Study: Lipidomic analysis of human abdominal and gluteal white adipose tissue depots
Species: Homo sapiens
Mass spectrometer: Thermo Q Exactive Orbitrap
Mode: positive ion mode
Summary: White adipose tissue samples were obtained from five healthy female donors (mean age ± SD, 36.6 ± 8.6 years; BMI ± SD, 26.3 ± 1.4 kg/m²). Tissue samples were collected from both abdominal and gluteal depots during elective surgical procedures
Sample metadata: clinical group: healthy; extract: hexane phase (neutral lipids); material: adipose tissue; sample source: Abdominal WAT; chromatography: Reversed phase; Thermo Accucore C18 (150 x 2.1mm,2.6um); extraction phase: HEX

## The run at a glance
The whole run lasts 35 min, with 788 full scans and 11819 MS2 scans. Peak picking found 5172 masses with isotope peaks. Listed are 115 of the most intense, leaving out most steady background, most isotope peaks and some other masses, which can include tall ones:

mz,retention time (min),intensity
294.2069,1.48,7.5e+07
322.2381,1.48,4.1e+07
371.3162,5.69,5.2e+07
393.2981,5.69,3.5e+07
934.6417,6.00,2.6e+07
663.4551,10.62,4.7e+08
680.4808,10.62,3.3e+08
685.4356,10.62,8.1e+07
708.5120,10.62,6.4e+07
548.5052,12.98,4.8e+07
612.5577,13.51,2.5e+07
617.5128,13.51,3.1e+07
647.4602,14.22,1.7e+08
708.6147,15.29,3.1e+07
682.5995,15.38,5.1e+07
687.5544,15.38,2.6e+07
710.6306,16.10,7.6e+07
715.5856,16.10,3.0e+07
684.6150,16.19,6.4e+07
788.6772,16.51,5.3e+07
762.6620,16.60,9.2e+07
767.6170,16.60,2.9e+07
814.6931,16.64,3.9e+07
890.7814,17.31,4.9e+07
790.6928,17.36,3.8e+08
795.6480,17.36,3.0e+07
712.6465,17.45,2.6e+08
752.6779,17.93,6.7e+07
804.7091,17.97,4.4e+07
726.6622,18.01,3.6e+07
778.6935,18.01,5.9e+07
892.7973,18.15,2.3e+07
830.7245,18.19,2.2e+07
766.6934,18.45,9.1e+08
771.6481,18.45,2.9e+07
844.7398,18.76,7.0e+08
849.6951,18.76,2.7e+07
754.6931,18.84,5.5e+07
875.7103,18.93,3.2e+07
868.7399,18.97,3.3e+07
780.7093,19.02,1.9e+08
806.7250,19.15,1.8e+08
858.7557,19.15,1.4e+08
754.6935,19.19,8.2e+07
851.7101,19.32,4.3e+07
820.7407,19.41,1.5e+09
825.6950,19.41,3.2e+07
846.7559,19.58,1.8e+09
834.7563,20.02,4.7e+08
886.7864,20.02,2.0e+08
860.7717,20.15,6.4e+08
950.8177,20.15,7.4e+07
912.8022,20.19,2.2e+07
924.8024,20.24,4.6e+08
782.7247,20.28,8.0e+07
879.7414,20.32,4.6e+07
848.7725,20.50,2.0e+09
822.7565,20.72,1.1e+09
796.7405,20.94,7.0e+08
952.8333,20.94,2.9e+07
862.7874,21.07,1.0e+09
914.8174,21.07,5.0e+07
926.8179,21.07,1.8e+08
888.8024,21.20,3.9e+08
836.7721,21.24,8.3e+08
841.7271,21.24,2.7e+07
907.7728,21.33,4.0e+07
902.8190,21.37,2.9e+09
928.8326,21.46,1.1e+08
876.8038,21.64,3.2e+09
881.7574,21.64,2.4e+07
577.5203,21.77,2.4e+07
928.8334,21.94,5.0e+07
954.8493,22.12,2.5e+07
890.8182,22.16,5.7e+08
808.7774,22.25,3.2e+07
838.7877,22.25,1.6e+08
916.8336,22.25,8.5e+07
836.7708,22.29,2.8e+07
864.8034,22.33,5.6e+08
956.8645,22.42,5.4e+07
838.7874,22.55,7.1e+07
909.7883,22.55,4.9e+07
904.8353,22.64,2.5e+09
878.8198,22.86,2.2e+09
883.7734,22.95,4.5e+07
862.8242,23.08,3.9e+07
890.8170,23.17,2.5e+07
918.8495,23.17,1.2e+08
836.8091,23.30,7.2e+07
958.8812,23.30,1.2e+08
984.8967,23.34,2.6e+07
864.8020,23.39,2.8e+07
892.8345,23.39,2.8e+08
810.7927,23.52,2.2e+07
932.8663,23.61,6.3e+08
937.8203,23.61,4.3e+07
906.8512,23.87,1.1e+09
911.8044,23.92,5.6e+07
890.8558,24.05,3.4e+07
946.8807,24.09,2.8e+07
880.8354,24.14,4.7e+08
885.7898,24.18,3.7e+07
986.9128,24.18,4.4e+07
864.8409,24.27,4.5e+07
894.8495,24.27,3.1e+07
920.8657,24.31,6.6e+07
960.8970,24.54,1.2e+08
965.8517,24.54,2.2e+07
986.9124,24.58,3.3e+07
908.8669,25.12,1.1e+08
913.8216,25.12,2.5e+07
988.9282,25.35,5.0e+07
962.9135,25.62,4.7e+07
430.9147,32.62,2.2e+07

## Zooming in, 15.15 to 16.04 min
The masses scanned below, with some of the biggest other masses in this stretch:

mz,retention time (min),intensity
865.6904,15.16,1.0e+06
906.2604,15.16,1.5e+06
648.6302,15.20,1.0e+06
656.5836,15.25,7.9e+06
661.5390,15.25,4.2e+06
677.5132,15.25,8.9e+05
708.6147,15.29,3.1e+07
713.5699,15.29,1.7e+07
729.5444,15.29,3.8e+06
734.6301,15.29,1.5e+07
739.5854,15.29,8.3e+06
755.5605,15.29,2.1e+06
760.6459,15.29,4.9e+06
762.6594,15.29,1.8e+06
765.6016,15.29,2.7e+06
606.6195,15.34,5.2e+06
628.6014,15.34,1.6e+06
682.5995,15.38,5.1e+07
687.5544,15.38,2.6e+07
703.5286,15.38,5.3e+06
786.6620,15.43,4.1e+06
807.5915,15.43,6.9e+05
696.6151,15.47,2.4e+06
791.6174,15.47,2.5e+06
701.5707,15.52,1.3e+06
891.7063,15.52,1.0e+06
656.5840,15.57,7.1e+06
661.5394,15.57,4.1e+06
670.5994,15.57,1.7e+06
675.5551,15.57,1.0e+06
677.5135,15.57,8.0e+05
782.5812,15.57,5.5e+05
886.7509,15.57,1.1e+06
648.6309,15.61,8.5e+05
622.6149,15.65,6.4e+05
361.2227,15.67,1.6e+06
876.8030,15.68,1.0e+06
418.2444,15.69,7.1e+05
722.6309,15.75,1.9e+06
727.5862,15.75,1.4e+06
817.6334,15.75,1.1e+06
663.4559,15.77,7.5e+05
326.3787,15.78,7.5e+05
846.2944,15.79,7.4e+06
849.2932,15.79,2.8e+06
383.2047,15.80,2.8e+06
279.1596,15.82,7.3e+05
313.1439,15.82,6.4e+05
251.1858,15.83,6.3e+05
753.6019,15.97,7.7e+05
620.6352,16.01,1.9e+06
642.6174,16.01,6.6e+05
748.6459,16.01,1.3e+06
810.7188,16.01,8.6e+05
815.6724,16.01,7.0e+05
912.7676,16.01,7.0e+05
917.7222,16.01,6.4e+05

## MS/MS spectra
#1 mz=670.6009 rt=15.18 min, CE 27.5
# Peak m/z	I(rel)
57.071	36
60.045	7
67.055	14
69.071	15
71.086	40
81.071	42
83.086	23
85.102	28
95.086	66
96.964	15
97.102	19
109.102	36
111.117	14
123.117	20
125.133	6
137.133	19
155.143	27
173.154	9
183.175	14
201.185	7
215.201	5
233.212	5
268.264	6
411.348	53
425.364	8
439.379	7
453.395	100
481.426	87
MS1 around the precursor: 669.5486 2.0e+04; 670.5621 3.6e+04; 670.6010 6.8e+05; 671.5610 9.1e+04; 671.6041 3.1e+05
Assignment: Assigned product ions: 481.426 C30H57O4+, 453.395 C28H53O4+, 411.348 C25H47O4+, 95.086 C7H11+. [M+NH4]+ of TG 37:0, C40H76O6 (rule-based lipid annotation).

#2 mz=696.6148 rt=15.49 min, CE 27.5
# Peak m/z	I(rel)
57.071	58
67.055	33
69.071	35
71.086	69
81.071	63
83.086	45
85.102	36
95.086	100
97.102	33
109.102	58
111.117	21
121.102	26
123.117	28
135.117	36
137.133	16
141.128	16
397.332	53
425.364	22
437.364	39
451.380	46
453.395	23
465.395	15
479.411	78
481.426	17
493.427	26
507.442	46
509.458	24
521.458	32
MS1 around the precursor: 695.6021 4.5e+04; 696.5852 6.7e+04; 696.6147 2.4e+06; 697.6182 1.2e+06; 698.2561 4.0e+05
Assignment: Assigned ions: 479.411 C30H55O4+, 109.102 C8H13+, 95.086 C7H11+, 81.071 C6H9+, 71.086 C5H11+, 57.071 C4H9+. [M+NH4]+ of TG 39:1, C42H78O6 (rule-based lipid annotation).

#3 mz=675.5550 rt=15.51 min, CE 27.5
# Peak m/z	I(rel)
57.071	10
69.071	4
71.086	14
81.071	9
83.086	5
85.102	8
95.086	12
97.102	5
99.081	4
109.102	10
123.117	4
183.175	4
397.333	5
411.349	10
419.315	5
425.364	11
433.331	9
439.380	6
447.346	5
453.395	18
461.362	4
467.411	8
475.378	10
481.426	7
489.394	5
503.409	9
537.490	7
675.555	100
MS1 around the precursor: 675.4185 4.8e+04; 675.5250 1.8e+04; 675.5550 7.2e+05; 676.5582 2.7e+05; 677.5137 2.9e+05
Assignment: This mass peaks at the same time as that of scan 1, and the two masses fit one molecule, C40H76O6, as [M+NH4]+ there and [M+Na]+ here. That would make the ion C40H76NaO6+.

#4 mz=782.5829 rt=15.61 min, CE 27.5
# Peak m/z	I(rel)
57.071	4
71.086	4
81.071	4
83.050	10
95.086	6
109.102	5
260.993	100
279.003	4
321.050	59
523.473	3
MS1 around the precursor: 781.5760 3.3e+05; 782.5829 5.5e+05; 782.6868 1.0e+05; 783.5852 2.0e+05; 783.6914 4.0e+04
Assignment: By mass alone: 95.086 C7H11+, 83.050 C5H7O+. No formula scored well. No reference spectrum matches.

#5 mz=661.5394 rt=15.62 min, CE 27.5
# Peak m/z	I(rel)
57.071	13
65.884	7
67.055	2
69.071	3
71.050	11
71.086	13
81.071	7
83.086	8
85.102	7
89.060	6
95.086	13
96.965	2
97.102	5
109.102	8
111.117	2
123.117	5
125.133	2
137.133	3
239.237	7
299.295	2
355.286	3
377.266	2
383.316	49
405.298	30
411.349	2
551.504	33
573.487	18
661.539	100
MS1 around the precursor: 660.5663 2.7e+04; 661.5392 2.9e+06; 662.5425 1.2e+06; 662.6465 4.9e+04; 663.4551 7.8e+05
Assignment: Peaks explained: 573.487 C35H66NaO4+, 405.298 C23H42NaO4+. Likely formula C39H74O6 ([M+Na]+, ion C39H74NaO6+). (p = 0.99) Likely class: Glycerolipids.

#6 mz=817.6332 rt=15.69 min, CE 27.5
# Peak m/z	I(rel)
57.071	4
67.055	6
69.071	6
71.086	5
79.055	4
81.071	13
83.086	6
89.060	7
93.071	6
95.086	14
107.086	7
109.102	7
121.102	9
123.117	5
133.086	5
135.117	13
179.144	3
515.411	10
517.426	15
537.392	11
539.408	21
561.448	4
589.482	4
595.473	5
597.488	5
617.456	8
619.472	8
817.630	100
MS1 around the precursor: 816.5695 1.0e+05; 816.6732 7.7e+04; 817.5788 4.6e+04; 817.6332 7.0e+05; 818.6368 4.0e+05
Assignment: By mass alone: 109.102 C8H13+, 107.086 C8H11+, 95.086 C7H11+, 89.060 C4H9O2+, 81.071 C6H9+. Often a marker: 89.060 (polyethylene glycol unit); isomers are possible. No formula scored well. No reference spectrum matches.

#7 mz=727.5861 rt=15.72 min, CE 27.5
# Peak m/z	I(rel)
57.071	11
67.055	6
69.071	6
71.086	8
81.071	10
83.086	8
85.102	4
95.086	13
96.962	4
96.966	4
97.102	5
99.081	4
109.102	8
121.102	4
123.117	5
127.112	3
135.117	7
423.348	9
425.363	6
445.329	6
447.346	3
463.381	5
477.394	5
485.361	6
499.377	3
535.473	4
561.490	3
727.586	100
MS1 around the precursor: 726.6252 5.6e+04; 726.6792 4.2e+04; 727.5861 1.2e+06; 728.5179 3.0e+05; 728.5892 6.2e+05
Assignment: Fragments: 109.102 C8H13+, 95.086 C7H11+, 83.086 C6H11+, 81.071 C6H9+, 71.086 C5H11+, 57.071 C4H9+. Likely formula C44H80O6 ([M+Na]+, ion C44H80NaO6+). (p = 0.85)

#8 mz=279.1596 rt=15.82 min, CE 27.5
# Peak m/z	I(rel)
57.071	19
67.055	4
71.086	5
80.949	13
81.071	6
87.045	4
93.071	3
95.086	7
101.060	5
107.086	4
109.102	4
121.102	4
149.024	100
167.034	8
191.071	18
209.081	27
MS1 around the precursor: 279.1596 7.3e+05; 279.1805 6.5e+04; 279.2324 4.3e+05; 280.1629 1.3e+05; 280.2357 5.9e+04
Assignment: Peaks explained: 209.081 C11H13O4+, 191.071 C11H11O3+, 149.024 C8H5O3+, 57.071 C4H9+. Likely formula C16H22O4 ([M+H]+, ion C16H23O4+). (p = 0.97).
Candidates for C16H22O4 [M+H]+, with the chance of each: 2-O-pentan-2-yl 1-O-propyl benzene-1,2-dicarboxylate, CCCOC(=O)c1ccccc1C(=O)OC(C)CCC, p=0.06; Dibutyl phthalate, CCCCOC(=O)c1ccccc1C(=O)OCCCC, p=0.04; Diisobutyl phthalate, CC(C)COC(=O)c1ccccc1C(=O)OCC(C)C, p=0.03; none of these, p=0.87

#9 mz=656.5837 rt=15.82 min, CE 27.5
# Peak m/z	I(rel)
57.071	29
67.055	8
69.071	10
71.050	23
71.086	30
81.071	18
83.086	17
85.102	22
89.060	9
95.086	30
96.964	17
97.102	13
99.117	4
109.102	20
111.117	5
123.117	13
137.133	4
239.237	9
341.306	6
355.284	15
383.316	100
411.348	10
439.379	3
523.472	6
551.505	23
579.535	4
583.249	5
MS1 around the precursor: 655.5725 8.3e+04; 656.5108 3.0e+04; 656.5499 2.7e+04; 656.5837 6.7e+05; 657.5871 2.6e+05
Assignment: This mass peaks at the same time as that of scan 5, and the two masses fit one molecule, C39H74O6, as [M+Na]+ there and [M+NH4]+ here. Assigned ions: 383.316 C23H43O4+, 95.086 C7H11+, 71.086 C5H11+. Lipid: TG 36:0 (C39H74O6, [M+NH4]+). Only the total of carbons and double bonds is known.

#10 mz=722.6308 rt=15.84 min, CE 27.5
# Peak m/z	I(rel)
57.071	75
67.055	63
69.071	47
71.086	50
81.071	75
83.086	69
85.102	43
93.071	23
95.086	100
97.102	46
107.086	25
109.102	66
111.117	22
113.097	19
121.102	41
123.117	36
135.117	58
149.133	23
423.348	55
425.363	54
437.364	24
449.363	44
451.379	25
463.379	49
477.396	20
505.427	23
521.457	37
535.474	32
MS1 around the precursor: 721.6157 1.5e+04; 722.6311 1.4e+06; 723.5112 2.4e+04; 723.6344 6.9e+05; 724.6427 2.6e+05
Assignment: Appears at about the same time as scan 7, and the two masses fit one molecule, C44H80O6, as [M+Na]+ there and [M+NH4]+ here. Fragments: 95.086 C7H11+, 81.071 C6H9+, 57.071 C4H9+. Level 3: TG 41:2 | C44H80O6 | [M+NH4]+. Sum composition; the individual chains are not resolved.

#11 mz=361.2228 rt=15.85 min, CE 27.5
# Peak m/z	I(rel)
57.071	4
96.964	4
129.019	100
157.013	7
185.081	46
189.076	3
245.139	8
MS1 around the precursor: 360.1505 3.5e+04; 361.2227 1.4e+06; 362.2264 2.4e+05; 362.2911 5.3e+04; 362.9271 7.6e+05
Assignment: C18H32O7, seen as [M+H]+. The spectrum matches Tributyl citrate, CCCCOC(=O)CC(O)(CC(=O)OCCCC)C(=O)OCCCC (MSI level 2).

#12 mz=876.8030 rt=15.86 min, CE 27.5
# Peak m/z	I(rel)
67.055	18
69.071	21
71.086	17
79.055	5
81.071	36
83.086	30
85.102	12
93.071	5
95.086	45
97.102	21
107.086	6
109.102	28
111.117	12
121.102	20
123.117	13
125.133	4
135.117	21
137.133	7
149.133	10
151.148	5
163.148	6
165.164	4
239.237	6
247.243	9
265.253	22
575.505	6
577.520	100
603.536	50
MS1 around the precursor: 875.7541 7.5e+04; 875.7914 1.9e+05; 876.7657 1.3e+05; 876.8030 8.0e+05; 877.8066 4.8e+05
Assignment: Fragments: 603.536 C39H71O4+, 577.520 C37H69O4+, 95.086 C7H11+. [M+NH4]+ of TG 52:2, C55H102O6 (rule-based lipid annotation).

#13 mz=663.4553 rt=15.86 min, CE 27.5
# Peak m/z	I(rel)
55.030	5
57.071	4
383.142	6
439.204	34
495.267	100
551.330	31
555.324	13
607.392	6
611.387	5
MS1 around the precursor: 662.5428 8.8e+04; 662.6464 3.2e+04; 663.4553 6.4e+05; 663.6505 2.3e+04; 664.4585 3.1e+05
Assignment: The precursor loses C4H8 (butene) to 607.392. Putatively Tris(2,4-di-tert-butylphenyl)phosphate (C42H63O4P, [M+H]+): CC(C)(C)c1ccc(OP(=O)(Oc2ccc(C(C)(C)C)cc2C(C)(C)C)Oc2ccc(C(C)(C)C)cc2C(C)(C)C)c(C(C)(C)C)c1

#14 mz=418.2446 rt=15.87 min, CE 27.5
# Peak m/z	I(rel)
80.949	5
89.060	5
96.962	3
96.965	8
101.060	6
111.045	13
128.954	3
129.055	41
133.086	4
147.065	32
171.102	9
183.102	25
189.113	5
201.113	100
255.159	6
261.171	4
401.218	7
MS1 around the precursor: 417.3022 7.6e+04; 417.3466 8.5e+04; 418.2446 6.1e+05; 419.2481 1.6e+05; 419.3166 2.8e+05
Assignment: Fragment formulas: 201.113 C10H17O4+, 183.102 C10H15O3+, 171.102 C9H15O3+, 147.065 C6H11O4+, 129.055 C6H9O3+, 111.045 C6H7O2+. Ion formula C20H36NO8+; adduct and structure open. (p = 1.00)

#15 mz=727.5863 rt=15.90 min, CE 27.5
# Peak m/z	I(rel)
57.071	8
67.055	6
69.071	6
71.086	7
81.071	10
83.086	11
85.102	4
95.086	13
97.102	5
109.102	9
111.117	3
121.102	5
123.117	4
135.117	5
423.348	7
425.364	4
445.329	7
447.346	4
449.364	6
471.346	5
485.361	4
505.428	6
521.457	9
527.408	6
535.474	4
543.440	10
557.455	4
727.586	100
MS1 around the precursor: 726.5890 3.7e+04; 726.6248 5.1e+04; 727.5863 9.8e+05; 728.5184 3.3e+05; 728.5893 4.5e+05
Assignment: Appears at about the same time as scan 10, and the two masses fit one molecule, C44H80O6, as [M+NH4]+ there and [M+Na]+ here. So this ion is probably C44H80NaO6+.

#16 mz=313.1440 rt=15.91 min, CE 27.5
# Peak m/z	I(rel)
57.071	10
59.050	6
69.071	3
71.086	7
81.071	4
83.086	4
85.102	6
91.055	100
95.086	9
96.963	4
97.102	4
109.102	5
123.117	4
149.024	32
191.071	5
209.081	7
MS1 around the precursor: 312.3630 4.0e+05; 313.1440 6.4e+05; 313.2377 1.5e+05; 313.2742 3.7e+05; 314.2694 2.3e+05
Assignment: Peaks explained: 149.024 C8H5O3+, 91.055 C7H7+, 57.071 C4H9+. [M+H]+ of C19H20O4; probably Benzyl butyl phthalate, CCCCOC(=O)c1ccccc1C(=O)OCc1ccccc1 or a near isomer. (p = 0.89) Likely class: Benzene and substituted derivatives. The spectrum may be mixed.

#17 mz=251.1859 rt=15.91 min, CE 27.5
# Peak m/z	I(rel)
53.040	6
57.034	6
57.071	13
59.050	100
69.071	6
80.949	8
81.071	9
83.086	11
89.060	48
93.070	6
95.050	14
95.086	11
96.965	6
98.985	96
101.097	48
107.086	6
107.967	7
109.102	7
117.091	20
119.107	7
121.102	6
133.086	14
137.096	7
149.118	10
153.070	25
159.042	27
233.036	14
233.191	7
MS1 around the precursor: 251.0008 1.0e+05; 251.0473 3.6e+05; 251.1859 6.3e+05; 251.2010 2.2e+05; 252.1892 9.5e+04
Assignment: Fragments: 117.091 C6H13O2+, 101.097 C6H13O+, 89.060 C4H9O2+, 59.050 C3H7O+. Likely formula C12H26O5 ([M+H]+, ion C12H27O5+). (p = 0.97)

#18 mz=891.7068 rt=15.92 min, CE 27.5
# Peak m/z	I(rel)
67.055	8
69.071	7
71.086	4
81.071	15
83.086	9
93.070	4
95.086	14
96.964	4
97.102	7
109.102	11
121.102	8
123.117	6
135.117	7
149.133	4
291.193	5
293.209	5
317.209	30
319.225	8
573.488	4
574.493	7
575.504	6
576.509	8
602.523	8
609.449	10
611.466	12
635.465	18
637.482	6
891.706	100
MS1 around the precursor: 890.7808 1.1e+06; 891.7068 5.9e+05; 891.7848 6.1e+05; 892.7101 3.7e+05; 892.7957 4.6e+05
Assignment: Best ion formula, uncertain: C55H96NaO7+. The spectrum may be mixed.

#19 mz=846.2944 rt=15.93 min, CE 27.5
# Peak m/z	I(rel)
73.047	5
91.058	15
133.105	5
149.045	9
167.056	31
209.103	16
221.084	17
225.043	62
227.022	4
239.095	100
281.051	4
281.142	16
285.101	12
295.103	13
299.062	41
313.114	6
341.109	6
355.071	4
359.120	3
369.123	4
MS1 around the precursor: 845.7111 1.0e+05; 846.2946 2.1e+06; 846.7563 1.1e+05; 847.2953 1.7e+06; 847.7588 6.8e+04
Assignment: Likely siloxane background ion. (p = 0.95)

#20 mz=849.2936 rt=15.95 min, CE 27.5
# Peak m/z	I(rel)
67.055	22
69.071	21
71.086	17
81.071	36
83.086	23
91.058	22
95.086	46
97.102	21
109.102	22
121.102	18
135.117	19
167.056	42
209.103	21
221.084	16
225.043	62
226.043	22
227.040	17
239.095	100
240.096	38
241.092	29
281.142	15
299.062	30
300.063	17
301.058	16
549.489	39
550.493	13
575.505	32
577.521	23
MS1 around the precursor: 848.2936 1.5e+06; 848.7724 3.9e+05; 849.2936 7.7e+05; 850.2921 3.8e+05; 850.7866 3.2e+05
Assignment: By mass alone: 109.102 C8H13+, 95.086 C7H11+, 83.086 C6H11+, 81.071 C6H9+, 67.055 C5H7+. No formula scored well. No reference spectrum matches.

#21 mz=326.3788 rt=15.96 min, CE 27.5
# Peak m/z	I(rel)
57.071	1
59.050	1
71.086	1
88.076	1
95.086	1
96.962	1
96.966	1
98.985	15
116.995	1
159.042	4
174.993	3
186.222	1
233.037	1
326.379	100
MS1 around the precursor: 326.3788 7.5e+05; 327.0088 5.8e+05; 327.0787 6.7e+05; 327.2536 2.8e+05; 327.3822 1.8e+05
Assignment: Peaks explained: 186.222 C12H28N+, 71.086 C5H11+. Best ion formula, uncertain: C22H48N+.

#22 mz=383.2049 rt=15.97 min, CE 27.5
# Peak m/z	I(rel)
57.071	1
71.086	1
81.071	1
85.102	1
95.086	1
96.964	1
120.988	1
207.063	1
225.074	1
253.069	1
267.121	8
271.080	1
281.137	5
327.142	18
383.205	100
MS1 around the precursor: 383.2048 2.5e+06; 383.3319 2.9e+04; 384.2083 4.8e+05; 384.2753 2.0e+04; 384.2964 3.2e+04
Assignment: Losses from the precursor: C4H8 to 327.142. Fragment formulas: 327.142 C14H24NaO7+, 281.137 C13H22NaO5+, 267.121 C12H20NaO5+, 95.086 C7H11+, 81.071 C6H9+, 71.086 C5H11+. [M+Na]+ of C18H32O7, probably Tributyl citrate, CCCCOC(=O)CC(O)(CC(=O)OCCCC)C(=O)OCCCC. (p = 0.89).
Candidates for C18H32O7 [M+Na]+, with the chance of each: Tributyl citrate, CCCCOC(=O)CC(O)(CC(=O)OCCCC)C(=O)OCCCC, p=0.89; tris(2-methylpropyl) 2-hydroxypropane-1,2,3-tricarboxylate, CC(C)COC(=O)CC(O)(CC(=O)OCC(C)C)C(=O)OCC(C)C, p=0.06; none of these, p=0.05

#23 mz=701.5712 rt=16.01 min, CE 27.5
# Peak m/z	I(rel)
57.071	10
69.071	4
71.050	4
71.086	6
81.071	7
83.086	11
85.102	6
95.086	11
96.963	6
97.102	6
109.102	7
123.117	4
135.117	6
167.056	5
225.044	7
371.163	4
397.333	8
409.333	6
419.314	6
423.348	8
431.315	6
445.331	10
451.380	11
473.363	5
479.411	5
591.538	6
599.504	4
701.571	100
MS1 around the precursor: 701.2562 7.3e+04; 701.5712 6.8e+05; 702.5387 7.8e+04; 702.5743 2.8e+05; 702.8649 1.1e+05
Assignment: This mass peaks at the same time as that of scan 2, and together they fit one molecule, C42H78O6, as [M+NH4]+ there and [M+Na]+ here. So this ion is probably C42H78NaO6+.

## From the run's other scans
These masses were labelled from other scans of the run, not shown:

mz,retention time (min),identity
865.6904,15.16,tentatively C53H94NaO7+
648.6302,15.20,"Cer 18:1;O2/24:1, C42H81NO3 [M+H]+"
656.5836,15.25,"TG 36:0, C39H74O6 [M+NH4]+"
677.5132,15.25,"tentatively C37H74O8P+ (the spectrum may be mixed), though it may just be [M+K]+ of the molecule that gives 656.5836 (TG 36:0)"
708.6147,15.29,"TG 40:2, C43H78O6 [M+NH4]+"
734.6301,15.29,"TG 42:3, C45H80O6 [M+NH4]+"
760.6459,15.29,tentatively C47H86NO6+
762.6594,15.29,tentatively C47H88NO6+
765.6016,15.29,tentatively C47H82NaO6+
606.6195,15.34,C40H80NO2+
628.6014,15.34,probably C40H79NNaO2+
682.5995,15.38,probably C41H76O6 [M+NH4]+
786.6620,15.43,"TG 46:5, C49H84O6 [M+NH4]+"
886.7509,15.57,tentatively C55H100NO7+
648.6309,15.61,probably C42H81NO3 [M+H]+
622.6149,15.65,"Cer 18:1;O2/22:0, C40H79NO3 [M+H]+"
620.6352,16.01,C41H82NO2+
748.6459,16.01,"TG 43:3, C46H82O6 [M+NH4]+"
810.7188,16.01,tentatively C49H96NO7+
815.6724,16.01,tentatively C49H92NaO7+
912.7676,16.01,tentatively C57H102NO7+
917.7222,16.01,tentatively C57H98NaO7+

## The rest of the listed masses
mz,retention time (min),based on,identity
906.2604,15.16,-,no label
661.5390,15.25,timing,probably [M+Na]+ of the molecule that gives 656.5836 (TG 36:0)
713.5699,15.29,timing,probably [M+Na]+ of the molecule that gives 708.6147 (TG 40:2)
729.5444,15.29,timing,probably [M+K]+ of the molecule that gives 708.6147 (TG 40:2)
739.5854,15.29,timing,probably [M+Na]+ of the molecule that gives 734.6301 (TG 42:3)
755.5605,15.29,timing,probably [M+K]+ of the molecule that gives 734.6301 (TG 42:3)
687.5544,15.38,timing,probably [M+Na]+ of the molecule that gives 682.5995 (C41H76O6)
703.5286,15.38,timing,probably [M+K]+ of the molecule that gives 682.5995 (C41H76O6)
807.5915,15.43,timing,probably [M+K]+ of the molecule that gives 786.6620 (TG 46:5)
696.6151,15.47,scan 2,"TG 39:1, C42H78O6 [M+NH4]+"
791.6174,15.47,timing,probably [M+Na]+ of the molecule that gives 786.6620 (TG 46:5)
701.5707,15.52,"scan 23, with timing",probably [M+Na]+ of the molecule that gives 696.6151 (TG 39:1)
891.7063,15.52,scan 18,tentatively C55H96NaO7+ (the spectrum may be mixed)
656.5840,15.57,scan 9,"TG 36:0, C39H74O6 [M+NH4]+"
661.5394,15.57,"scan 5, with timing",probably [M+Na]+ of the molecule that gives 656.5840 (TG 36:0)
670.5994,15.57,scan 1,"TG 37:0, C40H76O6 [M+NH4]+"
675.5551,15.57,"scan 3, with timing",probably [M+Na]+ of the molecule that gives 670.5994 (TG 37:0)
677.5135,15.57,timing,probably [M+K]+ of the molecule that gives 656.5840 (TG 36:0)
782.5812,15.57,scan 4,no label
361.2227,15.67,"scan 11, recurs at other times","putatively Tributyl citrate, C18H32O7 [M+H]+, usually a lab contaminant (perhaps background, or a peak's tail)"
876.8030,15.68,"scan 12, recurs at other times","TG 52:2, C55H102O6 [M+NH4]+ (perhaps background, or a peak's tail)"
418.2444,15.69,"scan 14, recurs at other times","C20H36NO8+ (perhaps background, or a peak's tail)"
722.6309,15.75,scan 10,"TG 41:2, C44H80O6 [M+NH4]+"
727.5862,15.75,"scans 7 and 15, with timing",probably [M+Na]+ of the molecule that gives 722.6309 (TG 41:2)
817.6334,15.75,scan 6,no label
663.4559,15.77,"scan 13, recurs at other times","putatively Tris(2,4-di-tert-butylphenyl)phosphate, C42H63O4P [M+H]+, usually a lab contaminant (perhaps background, or a peak's tail)"
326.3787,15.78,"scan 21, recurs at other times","tentatively C22H48N+ (perhaps background, or a peak's tail)"
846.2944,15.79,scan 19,probably a siloxane background ion
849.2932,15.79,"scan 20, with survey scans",probably an isotope peak of 846.2944
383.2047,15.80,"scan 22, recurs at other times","likely Tributyl citrate, C18H32O7 [M+Na]+, usually a lab contaminant (perhaps background, or a peak's tail)"
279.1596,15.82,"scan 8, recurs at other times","probably C16H22O4 [M+H]+ (perhaps background, or a peak's tail)"
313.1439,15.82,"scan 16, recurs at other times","likely Benzyl butyl phthalate or an isomer, C19H20O4 [M+H]+ (the spectrum may be mixed), usually a lab contaminant (perhaps background, or a peak's tail)"
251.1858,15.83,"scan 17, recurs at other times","probably C12H26O5 [M+H]+ (perhaps background, or a peak's tail)"
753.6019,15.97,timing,probably [M+Na]+ of the molecule that gives 748.6459 (TG 43:3)
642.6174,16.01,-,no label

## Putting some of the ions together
- At 15.25 min, 2 masses probably come from one molecule, TG 36:0 (C39H74O6): 656.5836 [M+NH4]+ and 661.5390 [M+Na]+.
- At 15.29 min, 3 masses probably come from one molecule, TG 40:2 (C43H78O6): 708.6147 [M+NH4]+, 713.5699 [M+Na]+ and 729.5444 [M+K]+.
- At 15.29 min, 3 masses probably come from one molecule, TG 42:3 (C45H80O6): 734.6301 [M+NH4]+, 739.5854 [M+Na]+ and 755.5605 [M+K]+.
- At 15.38 min, 3 masses probably come from one molecule, C41H76O6: 682.5995 [M+NH4]+, 687.5544 [M+Na]+ and 703.5286 [M+K]+.
- At 15.43 min, 3 masses probably come from one molecule, TG 46:5 (C49H84O6): 786.6620 [M+NH4]+, 791.6174 [M+Na]+ and 807.5915 [M+K]+.
- At 15.47 min, 2 masses probably come from one molecule, TG 39:1 (C42H78O6): 696.6151 [M+NH4]+ and 701.5707 [M+Na]+.
- At 15.57 min, 3 masses probably come from one molecule, TG 36:0 (C39H74O6): 656.5840 [M+NH4]+, 661.5394 [M+Na]+ and 677.5135 [M+K]+.
- At 15.57 min, 2 masses probably come from one molecule, TG 37:0 (C40H76O6): 670.5994 [M+NH4]+ and 675.5551 [M+Na]+.
- At 15.75 min, 2 masses probably come from one molecule, TG 41:2 (C44H80O6): 722.6309 [M+NH4]+ and 727.5862 [M+Na]+.
- At 16.01 min, 2 masses probably come from one molecule, TG 43:3 (C46H82O6): 748.6459 [M+NH4]+ and 753.6019 [M+Na]+.